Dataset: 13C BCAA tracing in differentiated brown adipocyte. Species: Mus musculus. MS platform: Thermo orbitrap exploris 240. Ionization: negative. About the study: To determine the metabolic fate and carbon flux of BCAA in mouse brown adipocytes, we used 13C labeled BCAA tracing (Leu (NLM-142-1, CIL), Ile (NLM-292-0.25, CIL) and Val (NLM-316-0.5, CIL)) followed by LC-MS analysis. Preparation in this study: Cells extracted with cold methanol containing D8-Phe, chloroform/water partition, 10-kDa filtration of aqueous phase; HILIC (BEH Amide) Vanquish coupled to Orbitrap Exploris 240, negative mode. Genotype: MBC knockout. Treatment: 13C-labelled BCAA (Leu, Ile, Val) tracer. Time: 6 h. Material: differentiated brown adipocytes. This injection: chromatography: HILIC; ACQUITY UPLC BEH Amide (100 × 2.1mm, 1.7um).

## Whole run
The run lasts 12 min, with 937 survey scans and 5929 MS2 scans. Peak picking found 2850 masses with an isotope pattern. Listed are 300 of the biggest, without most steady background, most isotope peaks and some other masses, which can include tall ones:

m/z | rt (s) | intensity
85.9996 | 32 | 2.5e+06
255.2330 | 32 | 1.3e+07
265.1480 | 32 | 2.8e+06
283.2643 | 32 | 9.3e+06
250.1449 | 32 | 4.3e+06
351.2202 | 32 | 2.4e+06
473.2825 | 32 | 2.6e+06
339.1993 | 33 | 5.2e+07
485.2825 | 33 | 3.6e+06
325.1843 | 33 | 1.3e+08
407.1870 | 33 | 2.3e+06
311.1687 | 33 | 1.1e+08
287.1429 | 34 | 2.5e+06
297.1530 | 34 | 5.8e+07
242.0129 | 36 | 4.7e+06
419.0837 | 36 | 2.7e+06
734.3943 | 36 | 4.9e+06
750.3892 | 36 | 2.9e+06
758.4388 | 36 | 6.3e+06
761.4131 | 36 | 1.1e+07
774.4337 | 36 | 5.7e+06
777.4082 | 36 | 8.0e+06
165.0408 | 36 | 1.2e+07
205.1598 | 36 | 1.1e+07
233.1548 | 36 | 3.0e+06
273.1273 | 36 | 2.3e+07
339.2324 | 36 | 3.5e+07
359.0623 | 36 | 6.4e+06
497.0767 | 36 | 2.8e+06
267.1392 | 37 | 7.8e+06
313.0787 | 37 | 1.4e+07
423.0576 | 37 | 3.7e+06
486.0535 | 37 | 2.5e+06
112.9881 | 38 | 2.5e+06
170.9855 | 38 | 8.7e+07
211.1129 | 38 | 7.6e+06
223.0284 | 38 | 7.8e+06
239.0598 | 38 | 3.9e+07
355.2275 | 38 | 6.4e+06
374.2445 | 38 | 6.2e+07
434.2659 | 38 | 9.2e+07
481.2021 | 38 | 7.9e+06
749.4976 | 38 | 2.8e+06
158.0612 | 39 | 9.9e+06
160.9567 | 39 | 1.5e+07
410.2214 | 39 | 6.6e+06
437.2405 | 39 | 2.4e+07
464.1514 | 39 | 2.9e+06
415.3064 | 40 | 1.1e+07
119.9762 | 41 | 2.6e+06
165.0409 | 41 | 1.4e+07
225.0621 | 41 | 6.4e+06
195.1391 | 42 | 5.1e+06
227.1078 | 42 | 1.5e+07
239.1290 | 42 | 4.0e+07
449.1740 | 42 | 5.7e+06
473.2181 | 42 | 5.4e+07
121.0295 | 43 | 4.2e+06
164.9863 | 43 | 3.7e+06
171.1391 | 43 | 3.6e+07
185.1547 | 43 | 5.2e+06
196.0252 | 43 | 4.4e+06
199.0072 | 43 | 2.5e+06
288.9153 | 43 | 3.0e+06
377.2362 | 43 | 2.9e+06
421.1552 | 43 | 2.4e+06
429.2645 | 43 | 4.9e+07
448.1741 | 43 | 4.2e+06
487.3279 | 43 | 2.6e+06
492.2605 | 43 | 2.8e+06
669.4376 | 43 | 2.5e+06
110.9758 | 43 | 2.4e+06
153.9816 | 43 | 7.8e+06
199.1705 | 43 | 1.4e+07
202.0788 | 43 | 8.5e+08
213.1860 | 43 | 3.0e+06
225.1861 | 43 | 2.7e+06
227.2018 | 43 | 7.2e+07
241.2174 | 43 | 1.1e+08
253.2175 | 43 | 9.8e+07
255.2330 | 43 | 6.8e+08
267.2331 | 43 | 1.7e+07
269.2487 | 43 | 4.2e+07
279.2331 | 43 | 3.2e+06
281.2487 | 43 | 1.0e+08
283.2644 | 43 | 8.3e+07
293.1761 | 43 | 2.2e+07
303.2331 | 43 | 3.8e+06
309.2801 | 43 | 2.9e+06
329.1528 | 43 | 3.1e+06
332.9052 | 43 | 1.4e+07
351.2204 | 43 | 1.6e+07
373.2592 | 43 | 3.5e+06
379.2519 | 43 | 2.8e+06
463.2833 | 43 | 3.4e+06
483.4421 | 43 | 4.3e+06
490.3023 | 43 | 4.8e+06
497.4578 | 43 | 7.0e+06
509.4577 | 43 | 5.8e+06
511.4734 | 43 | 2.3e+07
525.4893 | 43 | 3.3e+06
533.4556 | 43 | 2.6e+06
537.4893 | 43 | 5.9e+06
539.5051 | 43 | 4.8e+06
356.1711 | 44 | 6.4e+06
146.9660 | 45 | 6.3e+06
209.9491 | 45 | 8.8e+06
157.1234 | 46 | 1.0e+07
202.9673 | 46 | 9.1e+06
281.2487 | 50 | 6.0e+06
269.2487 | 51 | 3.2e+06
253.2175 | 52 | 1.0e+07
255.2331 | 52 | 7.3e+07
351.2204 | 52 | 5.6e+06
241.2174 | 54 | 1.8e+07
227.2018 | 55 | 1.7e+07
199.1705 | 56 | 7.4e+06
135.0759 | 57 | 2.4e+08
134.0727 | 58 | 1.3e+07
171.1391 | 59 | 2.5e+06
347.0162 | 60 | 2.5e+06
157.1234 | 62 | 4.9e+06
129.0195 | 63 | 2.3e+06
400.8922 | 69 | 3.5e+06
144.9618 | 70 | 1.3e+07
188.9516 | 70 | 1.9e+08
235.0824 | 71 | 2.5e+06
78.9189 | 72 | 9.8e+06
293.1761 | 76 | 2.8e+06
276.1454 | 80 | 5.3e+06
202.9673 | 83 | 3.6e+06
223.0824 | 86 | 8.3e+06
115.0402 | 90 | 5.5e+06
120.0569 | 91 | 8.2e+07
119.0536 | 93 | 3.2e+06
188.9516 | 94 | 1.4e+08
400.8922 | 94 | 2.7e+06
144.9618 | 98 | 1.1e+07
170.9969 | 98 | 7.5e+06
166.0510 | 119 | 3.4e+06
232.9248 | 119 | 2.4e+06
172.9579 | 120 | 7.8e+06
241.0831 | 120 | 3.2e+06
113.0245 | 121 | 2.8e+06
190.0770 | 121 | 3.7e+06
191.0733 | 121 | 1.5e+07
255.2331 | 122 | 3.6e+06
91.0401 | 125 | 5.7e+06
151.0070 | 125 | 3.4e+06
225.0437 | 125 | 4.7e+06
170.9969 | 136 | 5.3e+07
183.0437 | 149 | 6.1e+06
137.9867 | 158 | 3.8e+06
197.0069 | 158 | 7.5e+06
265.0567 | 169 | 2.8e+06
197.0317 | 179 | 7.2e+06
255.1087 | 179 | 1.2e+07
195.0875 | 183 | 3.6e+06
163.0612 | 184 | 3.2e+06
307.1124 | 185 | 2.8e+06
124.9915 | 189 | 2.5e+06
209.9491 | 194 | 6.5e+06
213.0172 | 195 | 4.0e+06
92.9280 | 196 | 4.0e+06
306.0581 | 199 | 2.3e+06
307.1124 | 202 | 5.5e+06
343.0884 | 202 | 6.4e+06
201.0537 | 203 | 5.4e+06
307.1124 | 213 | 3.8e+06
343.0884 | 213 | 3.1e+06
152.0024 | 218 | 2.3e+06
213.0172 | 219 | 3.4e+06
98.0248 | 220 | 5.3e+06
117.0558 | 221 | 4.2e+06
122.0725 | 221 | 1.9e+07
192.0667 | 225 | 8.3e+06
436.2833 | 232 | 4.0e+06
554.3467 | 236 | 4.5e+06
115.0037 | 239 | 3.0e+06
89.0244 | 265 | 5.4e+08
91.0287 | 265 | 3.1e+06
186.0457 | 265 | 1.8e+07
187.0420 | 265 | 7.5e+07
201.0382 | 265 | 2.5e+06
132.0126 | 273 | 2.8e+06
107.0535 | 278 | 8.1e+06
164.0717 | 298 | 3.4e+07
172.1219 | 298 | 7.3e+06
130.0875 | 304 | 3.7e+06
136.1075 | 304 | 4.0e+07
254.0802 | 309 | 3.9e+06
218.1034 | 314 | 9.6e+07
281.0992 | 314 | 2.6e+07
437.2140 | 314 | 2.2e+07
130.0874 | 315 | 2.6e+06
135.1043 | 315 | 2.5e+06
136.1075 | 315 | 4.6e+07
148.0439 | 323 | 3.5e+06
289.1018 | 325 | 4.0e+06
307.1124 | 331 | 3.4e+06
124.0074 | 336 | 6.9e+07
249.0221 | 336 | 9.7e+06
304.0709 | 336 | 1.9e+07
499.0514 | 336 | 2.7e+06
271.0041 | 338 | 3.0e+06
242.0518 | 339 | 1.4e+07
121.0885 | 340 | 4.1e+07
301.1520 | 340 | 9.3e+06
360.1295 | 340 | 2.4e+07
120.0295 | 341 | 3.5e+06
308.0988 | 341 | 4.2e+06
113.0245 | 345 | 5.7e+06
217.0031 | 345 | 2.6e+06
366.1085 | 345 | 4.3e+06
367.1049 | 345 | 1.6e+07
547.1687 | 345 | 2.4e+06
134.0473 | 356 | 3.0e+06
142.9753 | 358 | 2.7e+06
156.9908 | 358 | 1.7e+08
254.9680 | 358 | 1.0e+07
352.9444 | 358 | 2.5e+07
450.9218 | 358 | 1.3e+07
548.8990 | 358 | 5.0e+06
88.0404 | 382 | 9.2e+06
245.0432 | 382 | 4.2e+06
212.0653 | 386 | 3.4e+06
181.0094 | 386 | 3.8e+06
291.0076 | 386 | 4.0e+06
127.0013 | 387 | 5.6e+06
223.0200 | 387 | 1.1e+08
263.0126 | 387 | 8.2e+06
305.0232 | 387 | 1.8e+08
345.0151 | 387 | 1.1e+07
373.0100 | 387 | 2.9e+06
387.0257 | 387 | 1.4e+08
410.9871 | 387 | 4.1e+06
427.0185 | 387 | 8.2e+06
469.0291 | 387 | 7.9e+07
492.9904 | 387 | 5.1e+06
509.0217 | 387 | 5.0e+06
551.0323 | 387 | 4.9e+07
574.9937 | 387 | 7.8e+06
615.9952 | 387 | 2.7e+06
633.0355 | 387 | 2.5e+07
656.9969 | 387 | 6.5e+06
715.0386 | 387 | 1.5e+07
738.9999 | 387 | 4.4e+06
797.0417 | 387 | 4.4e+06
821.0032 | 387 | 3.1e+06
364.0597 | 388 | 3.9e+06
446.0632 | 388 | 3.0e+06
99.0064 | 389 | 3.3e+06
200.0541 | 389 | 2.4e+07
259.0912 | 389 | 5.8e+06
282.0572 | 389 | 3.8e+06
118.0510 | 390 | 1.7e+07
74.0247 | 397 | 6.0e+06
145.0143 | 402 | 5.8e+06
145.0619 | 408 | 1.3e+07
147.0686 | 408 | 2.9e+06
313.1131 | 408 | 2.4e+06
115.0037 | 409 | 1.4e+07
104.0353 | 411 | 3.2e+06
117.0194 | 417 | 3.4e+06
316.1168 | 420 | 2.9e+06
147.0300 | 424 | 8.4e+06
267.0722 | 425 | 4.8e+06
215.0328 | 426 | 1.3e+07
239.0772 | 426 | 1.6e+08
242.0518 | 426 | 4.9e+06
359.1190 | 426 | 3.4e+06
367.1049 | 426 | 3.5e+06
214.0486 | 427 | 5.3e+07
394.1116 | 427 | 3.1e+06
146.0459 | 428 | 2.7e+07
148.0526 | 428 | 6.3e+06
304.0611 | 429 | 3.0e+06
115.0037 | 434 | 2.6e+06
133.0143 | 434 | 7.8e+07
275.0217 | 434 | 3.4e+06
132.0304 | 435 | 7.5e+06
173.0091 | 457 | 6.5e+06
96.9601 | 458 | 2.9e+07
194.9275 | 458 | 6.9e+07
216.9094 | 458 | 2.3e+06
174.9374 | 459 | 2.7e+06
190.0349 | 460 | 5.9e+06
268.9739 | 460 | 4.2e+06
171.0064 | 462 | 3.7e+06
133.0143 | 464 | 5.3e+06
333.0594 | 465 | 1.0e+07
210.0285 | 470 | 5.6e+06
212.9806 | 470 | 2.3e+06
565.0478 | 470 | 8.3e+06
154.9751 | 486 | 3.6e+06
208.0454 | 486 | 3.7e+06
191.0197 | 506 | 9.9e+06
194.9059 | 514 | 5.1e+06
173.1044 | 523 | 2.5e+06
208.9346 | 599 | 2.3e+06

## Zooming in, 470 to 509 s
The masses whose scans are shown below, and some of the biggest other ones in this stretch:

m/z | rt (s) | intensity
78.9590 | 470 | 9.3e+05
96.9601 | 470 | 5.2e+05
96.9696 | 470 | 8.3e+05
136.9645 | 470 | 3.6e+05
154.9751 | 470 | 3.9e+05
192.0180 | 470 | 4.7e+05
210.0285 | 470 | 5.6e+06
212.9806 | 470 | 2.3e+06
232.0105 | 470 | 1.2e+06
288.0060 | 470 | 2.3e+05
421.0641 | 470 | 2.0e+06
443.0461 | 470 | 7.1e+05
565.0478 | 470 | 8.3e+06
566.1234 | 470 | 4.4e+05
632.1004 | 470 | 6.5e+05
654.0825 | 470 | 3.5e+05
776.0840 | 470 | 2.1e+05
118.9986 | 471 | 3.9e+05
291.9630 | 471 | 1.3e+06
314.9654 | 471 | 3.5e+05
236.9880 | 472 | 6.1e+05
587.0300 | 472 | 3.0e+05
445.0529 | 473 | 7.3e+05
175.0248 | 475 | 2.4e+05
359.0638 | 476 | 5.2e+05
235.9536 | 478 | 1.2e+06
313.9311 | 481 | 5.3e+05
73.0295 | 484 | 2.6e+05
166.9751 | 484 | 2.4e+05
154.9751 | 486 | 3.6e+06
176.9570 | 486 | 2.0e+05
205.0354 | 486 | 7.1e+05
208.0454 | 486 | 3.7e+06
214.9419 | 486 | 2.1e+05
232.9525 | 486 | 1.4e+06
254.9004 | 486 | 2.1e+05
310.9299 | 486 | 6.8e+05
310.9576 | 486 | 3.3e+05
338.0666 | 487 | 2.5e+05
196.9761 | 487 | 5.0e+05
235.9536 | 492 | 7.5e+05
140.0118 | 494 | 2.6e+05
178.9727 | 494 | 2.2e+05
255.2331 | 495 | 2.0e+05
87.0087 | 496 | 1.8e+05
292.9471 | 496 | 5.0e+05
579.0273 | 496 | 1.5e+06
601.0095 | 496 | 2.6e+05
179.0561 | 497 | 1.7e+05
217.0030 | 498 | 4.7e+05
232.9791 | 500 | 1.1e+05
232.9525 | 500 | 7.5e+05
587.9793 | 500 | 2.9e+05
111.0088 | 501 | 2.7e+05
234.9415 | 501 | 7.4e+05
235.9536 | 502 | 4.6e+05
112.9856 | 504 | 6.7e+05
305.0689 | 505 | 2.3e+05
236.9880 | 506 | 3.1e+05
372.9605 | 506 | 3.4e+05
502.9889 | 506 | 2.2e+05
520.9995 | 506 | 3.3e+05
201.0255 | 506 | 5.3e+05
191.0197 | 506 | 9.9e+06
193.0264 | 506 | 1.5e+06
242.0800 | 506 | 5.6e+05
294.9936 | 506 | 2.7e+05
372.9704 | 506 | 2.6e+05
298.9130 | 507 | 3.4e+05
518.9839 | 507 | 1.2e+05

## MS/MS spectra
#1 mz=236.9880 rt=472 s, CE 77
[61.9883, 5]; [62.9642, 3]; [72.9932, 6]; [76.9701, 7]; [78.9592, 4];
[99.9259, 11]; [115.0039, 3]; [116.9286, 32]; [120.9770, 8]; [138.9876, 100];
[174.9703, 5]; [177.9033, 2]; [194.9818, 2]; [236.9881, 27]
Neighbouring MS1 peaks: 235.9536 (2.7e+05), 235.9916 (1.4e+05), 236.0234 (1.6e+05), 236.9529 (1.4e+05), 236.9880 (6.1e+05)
Likely inorganic or metal-containing ion. Estimated probability 0.80.

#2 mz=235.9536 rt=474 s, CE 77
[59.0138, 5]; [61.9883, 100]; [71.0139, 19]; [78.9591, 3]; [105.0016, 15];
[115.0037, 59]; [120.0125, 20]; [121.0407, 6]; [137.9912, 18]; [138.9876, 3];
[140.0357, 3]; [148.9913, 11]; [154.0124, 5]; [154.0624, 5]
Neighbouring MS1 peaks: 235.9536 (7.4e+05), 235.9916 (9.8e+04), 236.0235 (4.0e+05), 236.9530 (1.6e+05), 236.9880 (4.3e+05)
No confident match or formula.

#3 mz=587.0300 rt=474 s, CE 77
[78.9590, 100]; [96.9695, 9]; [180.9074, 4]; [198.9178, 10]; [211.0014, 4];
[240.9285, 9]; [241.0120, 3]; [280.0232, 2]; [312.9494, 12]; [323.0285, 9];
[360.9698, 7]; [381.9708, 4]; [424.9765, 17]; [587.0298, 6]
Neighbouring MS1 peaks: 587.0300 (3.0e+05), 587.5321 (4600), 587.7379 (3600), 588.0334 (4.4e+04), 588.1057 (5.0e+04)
Likely Uridine diphosphate glucose, O=c1nc(O)ccn1C1OC(COP(=O)(O)OP(=O)(O)OC2OC(CO)C(O)C(O)C2O)C(O)C1O or a close isomer (C15H24N2O17P2, [M+Na-2H]-). This ion alone may not settle the call. Estimated probability 0.83.
Annotated peaks:
  587.0298 = C15H22N2NaO17P2- (precursor)
  312.9494 = C5H8NaO10P2-
  240.9285 = C2H4NaO8P2-
  96.9695 = H2O4P-
  78.9590 = O3P-

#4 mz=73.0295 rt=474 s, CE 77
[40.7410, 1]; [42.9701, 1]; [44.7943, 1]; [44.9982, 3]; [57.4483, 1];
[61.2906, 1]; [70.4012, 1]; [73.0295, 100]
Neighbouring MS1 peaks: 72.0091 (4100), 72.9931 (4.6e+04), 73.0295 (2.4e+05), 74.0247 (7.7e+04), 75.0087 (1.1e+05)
Ion formula C3H5O2-; adduct and structure open.

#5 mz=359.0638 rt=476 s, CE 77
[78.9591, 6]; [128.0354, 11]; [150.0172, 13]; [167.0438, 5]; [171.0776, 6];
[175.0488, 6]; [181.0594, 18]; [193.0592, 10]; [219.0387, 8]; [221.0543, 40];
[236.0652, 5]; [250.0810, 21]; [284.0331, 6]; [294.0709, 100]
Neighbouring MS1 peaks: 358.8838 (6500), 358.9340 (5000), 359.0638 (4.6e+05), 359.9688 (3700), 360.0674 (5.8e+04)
Fragments with one fitting formula: 171.0776 C7H11N2O3-, 128.0354 C5H6NO3-.

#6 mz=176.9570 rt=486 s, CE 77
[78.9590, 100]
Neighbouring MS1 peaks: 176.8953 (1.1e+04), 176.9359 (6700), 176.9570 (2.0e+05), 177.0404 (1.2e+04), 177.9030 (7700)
Likely 2-Phosphoglycolic Acid, O=C(O)COP(=O)(O)O (C2H5O6P, [M+Na-2H]-). Estimated probability 0.76. Likely class: Organic phosphoric acids and derivatives. This ion alone may not settle the call.
Annotated peaks:
  78.9590 = O3P- metaphosphate

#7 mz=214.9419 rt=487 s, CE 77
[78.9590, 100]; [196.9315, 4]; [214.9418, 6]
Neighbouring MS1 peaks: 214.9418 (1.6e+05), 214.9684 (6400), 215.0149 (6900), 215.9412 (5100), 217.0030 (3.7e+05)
Likely inorganic or metal-containing ion. Estimated probability 0.65.

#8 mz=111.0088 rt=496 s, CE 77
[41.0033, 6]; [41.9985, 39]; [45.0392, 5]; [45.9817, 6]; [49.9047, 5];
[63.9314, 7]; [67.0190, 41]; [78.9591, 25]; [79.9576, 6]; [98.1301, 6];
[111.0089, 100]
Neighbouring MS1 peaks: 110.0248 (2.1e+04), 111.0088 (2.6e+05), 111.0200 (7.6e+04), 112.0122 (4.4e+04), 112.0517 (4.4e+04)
Losses from the precursor: CO2 to 67.0190. Fragments with one fitting formula: 67.0190 C4H3O-, 41.0033 C2HO-.

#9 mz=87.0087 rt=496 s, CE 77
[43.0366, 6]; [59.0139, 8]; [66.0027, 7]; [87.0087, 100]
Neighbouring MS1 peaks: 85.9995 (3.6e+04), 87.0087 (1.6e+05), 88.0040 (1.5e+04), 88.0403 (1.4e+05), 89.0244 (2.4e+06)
Ion formula C3H3O3-; adduct and structure open.

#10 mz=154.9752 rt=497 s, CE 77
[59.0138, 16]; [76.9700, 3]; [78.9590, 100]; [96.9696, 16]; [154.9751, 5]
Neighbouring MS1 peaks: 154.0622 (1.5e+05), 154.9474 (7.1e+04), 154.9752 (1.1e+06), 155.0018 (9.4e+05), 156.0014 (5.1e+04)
Appears at about the same time as scan 6, and the two masses fit one molecule, C2H5O6P, as [M+Na-2H]- there and [M-H]- here. Likely 2-Phosphoglycolic Acid, O=C(O)COP(=O)(O)O (C2H5O6P, [M-H]-). Estimated probability 0.82. Likely class: Organic phosphoric acids and derivatives.
Annotated peaks:
  154.9751 = C2H4O6P- (precursor)
  96.9696 = H2O4P- dihydrogen phosphate
  78.9590 = O3P- metaphosphate
  59.0138 = C2H3O2- acetate or sugar cross-ring ion
Possible structures for C2H5O6P [M-H]- (probability):
  2-Phosphoglycolic Acid, O=C(O)COP(=O)(O)O 0.82
  none of these 0.18

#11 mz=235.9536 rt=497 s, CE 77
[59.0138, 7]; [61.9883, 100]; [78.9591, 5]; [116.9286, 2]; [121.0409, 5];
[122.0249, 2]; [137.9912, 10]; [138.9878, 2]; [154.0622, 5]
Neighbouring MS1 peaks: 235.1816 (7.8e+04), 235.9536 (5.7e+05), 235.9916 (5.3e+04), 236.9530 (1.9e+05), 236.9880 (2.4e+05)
Unknown.

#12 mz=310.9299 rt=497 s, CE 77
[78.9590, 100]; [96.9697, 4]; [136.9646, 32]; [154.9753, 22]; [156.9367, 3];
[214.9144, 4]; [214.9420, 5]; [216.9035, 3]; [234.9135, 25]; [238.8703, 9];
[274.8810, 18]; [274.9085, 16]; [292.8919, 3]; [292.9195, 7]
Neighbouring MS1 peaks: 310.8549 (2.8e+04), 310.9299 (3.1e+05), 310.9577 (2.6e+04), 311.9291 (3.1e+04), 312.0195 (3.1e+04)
Likely inorganic or metal-containing ion. Estimated probability 0.80.

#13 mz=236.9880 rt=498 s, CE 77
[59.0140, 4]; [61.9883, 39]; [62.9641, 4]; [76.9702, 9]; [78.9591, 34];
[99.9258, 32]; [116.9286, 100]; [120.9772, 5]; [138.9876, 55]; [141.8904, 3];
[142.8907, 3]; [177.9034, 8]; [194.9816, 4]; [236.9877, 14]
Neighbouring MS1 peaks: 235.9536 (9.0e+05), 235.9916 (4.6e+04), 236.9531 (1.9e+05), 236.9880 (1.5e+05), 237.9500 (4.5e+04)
Likely inorganic or metal-containing ion. Estimated probability 0.80. The spectrum may be mixed.

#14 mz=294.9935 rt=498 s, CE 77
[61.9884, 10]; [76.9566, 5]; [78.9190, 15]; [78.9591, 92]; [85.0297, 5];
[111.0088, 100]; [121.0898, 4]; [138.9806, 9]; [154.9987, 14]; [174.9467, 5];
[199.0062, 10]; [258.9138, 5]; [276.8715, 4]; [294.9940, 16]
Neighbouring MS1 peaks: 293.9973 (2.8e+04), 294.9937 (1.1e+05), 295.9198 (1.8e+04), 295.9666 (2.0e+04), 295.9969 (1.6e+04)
Fragments with one fitting formula: 111.0088 C5H3O3-, 85.0297 C4H5O2-. Ranked ion formulas (unconfirmed): C12H9O5P2- 0.15.

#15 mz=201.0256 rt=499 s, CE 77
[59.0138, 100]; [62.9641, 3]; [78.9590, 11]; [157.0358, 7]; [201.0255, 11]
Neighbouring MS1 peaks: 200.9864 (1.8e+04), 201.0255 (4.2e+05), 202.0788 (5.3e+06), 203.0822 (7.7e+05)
Ranked ion formulas (unconfirmed): C5H13O4S2- 0.11.

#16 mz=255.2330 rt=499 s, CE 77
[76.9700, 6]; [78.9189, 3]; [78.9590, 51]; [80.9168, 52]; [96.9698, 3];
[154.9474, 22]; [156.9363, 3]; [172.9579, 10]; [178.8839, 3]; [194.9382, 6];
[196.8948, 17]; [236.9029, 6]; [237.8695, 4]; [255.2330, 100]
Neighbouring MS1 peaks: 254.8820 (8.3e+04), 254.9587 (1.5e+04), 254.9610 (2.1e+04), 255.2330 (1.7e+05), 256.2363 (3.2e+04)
Tentative composition C16H31O2-. Much of the strong signal is not assigned to this ion. The spectrum may be mixed.

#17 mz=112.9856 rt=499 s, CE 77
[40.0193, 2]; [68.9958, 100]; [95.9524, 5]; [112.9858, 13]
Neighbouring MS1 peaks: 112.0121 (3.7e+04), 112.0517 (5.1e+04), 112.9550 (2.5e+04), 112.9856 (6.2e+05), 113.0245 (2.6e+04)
Likely Trifluoroacetic acid, O=C(O)C(F)(F)F (C2HF3O2, [M-H]-). Estimated probability 0.81.
Annotated peaks:
  112.9858 = C2F3O2- (precursor)
  68.9958 = CF3- (CO2 lost)
Possible structures for C2HF3O2 [M-H]- (probability):
  Trifluoroacetic acid, O=C(O)C(F)(F)F 0.81
  none of these 0.19

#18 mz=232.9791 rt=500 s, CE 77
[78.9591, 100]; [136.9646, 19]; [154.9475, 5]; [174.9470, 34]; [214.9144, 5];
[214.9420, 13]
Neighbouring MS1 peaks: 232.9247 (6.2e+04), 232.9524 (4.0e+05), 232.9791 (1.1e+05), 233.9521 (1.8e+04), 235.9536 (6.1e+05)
Likely inorganic or metal-containing ion. Estimated probability 0.80. The spectrum may be mixed.

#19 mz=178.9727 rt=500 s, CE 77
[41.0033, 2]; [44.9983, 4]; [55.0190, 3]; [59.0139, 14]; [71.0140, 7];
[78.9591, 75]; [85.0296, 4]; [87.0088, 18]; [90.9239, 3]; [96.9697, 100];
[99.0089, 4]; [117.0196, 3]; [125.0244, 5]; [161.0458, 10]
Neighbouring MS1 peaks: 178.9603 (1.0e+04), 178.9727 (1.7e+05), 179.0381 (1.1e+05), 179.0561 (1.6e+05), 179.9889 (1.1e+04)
Probably not a sample metabolite as such: salt cluster ion, C2H5O6PNa-. Estimated probability 0.95. The spectrum may be mixed.

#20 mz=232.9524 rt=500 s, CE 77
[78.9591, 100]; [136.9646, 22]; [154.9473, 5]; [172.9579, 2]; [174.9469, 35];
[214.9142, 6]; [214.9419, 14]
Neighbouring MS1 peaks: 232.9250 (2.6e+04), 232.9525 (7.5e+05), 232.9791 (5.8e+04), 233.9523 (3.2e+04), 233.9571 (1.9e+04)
Likely inorganic or metal-containing ion. Estimated probability 0.80.

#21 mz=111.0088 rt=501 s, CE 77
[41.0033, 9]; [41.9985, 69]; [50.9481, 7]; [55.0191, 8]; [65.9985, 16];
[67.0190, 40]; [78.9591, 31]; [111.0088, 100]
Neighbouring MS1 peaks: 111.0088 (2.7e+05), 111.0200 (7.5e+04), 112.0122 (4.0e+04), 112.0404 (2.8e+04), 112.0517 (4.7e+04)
Losses from the precursor: CO2 to 67.0190. Fragments with one fitting formula: 67.0190 C4H3O-, 55.0191 C3H3O-, 41.0033 C2HO-.

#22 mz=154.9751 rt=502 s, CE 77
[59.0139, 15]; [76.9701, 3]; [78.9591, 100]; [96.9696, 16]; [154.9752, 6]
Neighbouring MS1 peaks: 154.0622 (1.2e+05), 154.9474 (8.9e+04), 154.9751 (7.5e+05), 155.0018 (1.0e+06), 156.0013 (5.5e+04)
This mass peaks at the same time as that of scan 6, and the two masses fit one molecule, C2H5O6P, as [M+Na-2H]- there and [M-H]- here. Likely 2-Phosphoglycolic Acid, O=C(O)COP(=O)(O)O (C2H5O6P, [M-H]-). Estimated probability 0.82. Likely class: Organic phosphoric acids and derivatives. The spectrum may be mixed.
Annotated peaks:
  154.9752 = C2H4O6P- (precursor)
  96.9696 = H2O4P- dihydrogen phosphate
  78.9591 = O3P- metaphosphate
  59.0139 = C2H3O2- acetate or sugar cross-ring ion
Possible structures for C2H5O6P [M-H]- (probability):
  2-Phosphoglycolic Acid, O=C(O)COP(=O)(O)O 0.82
  none of these 0.18

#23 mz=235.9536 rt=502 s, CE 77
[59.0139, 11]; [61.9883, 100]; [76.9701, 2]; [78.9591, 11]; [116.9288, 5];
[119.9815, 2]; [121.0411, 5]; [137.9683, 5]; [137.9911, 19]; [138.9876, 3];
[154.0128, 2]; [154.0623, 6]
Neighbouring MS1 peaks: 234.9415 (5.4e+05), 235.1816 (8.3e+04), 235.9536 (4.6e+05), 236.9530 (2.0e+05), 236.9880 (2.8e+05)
Unassigned.

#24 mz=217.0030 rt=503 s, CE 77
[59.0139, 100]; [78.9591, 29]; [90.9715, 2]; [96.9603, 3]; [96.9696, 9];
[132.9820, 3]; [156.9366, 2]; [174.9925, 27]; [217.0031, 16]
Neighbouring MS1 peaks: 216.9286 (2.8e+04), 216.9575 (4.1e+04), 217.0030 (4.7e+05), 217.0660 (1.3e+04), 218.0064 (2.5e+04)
Losses from the precursor: C2H2O to 174.9925. Fragments with one fitting formula: 59.0139 C2H3O2-. Ranked ion formulas (unconfirmed): C4H11O6P2- 0.27.

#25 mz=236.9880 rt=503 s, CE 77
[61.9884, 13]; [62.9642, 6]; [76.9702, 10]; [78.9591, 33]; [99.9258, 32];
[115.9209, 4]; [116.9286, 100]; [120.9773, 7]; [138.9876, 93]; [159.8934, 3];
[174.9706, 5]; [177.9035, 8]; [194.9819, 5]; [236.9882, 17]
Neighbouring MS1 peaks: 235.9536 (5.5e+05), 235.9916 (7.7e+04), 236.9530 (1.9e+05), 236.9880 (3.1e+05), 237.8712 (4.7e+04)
Likely inorganic or metal-containing ion. Estimated probability 0.80.

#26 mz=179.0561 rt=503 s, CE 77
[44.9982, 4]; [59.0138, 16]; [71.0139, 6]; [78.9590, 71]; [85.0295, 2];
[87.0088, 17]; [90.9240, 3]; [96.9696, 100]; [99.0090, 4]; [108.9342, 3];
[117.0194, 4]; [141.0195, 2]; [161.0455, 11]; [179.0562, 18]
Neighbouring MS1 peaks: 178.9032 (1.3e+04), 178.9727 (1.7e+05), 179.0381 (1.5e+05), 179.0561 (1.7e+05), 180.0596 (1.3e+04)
Ion formula C6H11O6-; adduct and structure open. Much of the strong signal is not assigned to this ion. The spectrum may be mixed.

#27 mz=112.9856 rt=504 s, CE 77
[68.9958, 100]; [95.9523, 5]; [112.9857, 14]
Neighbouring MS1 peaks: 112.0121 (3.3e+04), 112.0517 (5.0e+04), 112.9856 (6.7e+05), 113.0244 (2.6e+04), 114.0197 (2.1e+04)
Likely Trifluoroacetic acid, O=C(O)C(F)(F)F (C2HF3O2, [M-H]-). Estimated probability 0.81.
Annotated peaks:
  112.9857 = C2F3O2- (precursor)
  68.9958 = CF3- (CO2 lost)
Possible structures for C2HF3O2 [M-H]- (probability):
  Trifluoroacetic acid, O=C(O)C(F)(F)F 0.81
  none of these 0.19

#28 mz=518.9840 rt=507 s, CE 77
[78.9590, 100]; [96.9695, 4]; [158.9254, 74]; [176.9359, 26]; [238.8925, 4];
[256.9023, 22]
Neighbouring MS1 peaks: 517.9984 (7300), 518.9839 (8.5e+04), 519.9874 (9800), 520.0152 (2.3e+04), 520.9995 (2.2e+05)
Likely formula C10H15N6O13P3 ([M-H]-, ion C10H14N6O13P3-). Much of the strong signal is not assigned to this ion.

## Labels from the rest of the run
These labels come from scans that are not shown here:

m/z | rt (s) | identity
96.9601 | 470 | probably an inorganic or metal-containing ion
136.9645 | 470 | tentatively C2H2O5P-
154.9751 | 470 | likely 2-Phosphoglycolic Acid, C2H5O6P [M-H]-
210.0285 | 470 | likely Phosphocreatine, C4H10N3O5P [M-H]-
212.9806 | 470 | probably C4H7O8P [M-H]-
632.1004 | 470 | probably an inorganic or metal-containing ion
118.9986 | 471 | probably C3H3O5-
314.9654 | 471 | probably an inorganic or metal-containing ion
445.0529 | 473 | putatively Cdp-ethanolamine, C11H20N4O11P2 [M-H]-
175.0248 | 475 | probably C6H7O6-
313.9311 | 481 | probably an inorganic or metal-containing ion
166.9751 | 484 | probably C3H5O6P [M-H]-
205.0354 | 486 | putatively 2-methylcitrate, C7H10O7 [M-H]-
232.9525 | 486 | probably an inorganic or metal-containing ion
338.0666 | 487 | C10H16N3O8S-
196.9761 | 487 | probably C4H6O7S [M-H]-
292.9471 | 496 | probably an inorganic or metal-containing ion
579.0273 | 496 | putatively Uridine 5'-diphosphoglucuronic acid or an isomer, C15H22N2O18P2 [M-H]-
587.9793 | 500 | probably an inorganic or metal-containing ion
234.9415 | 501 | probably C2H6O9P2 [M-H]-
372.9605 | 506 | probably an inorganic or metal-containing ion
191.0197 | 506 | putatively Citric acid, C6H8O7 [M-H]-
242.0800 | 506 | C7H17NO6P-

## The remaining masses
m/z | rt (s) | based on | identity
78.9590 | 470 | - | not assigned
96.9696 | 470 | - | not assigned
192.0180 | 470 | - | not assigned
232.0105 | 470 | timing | probably [M+Na-2H]- of the molecule that gives 210.0285 (likely Phosphocreatine)
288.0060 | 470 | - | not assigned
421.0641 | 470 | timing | probably [2M-H]- of the molecule that gives 210.0285 (likely Phosphocreatine)
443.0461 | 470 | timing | probably [2M+Na-2H]- of the molecule that gives 210.0285 (likely Phosphocreatine)
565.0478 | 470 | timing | probably [M-H]- of the molecule that gives 587.0300 (likely Uridine diphosphate glucose or an isomer)
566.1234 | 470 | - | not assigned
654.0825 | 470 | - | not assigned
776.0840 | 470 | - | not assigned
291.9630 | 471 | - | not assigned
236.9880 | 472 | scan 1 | probably an inorganic or metal-containing ion
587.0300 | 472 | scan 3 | likely Uridine diphosphate glucose or an isomer, C15H24N2O17P2 [M+Na-2H]-
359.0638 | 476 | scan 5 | not assigned
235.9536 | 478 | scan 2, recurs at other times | not assigned (perhaps background, or a peak's tail)
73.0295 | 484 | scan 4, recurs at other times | probably C3H5O2- (perhaps background, or a peak's tail)
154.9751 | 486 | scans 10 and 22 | likely 2-Phosphoglycolic Acid, C2H5O6P [M-H]-
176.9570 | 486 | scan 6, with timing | probably [M+Na-2H]- of the molecule that gives 154.9751 (likely 2-Phosphoglycolic Acid)
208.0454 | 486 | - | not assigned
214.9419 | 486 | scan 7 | probably an inorganic or metal-containing ion
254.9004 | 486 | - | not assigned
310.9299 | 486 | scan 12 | probably an inorganic or metal-containing ion
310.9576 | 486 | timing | probably [2M-H]- of the molecule that gives 154.9751 (likely 2-Phosphoglycolic Acid)
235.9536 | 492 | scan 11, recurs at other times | not assigned (perhaps background, or a peak's tail)
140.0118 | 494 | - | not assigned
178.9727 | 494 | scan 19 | probably a salt cluster ion
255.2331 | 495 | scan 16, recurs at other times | tentatively C16H31O2- (the spectrum may be mixed) (perhaps background, or a peak's tail)
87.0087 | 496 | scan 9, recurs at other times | probably C3H3O3- (perhaps background, or a peak's tail)
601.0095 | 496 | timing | probably [M+Na-2H]- of the molecule that gives 579.0273 (putatively Uridine 5'-diphosphoglucuronic acid or an isomer)
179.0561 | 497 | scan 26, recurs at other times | probably C6H11O6- (the spectrum may be mixed) (perhaps background, or a peak's tail)
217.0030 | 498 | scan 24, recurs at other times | not assigned (perhaps background, or a peak's tail)
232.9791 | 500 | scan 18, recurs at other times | probably an inorganic or metal-containing ion (perhaps background, or a peak's tail)
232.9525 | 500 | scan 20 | probably an inorganic or metal-containing ion
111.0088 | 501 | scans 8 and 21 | not assigned
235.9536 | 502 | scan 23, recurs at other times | not assigned (perhaps background, or a peak's tail)
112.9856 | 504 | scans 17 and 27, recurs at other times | likely Trifluoroacetic acid, C2HF3O2 [M-H]-, usually a lab contaminant (perhaps background, or a peak's tail)
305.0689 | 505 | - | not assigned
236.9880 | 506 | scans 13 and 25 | probably an inorganic or metal-containing ion
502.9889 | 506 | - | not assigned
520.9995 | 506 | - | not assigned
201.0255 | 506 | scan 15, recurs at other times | not assigned (perhaps background, or a peak's tail)
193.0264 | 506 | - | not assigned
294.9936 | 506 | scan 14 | not assigned
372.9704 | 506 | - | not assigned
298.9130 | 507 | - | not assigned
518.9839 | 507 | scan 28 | probably C10H15N6O13P3 [M-H]- (the spectrum may be mixed)

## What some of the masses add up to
- At 470 s, 4 masses probably come from one molecule, likely Phosphocreatine (C4H10N3O5P): 210.0285 [M-H]-, 232.0105 [M+Na-2H]-, 421.0641 [2M-H]- and 443.0461 [2M+Na-2H]-.
- At 472 s, 2 masses probably come from one molecule, likely Uridine diphosphate glucose or an isomer (C15H24N2O17P2): 587.0300 [M+Na-2H]- and 565.0478 [M-H]-.
- At 486 s, 3 masses probably come from one molecule, likely 2-Phosphoglycolic Acid (C2H5O6P): 154.9751 [M-H]-, 176.9570 [M+Na-2H]- and 310.9576 [2M-H]-.
- At 496 s, 2 masses probably come from one molecule, putatively Uridine 5'-diphosphoglucuronic acid or an isomer (C15H22N2O18P2): 579.0273 [M-H]- and 601.0095 [M+Na-2H]-.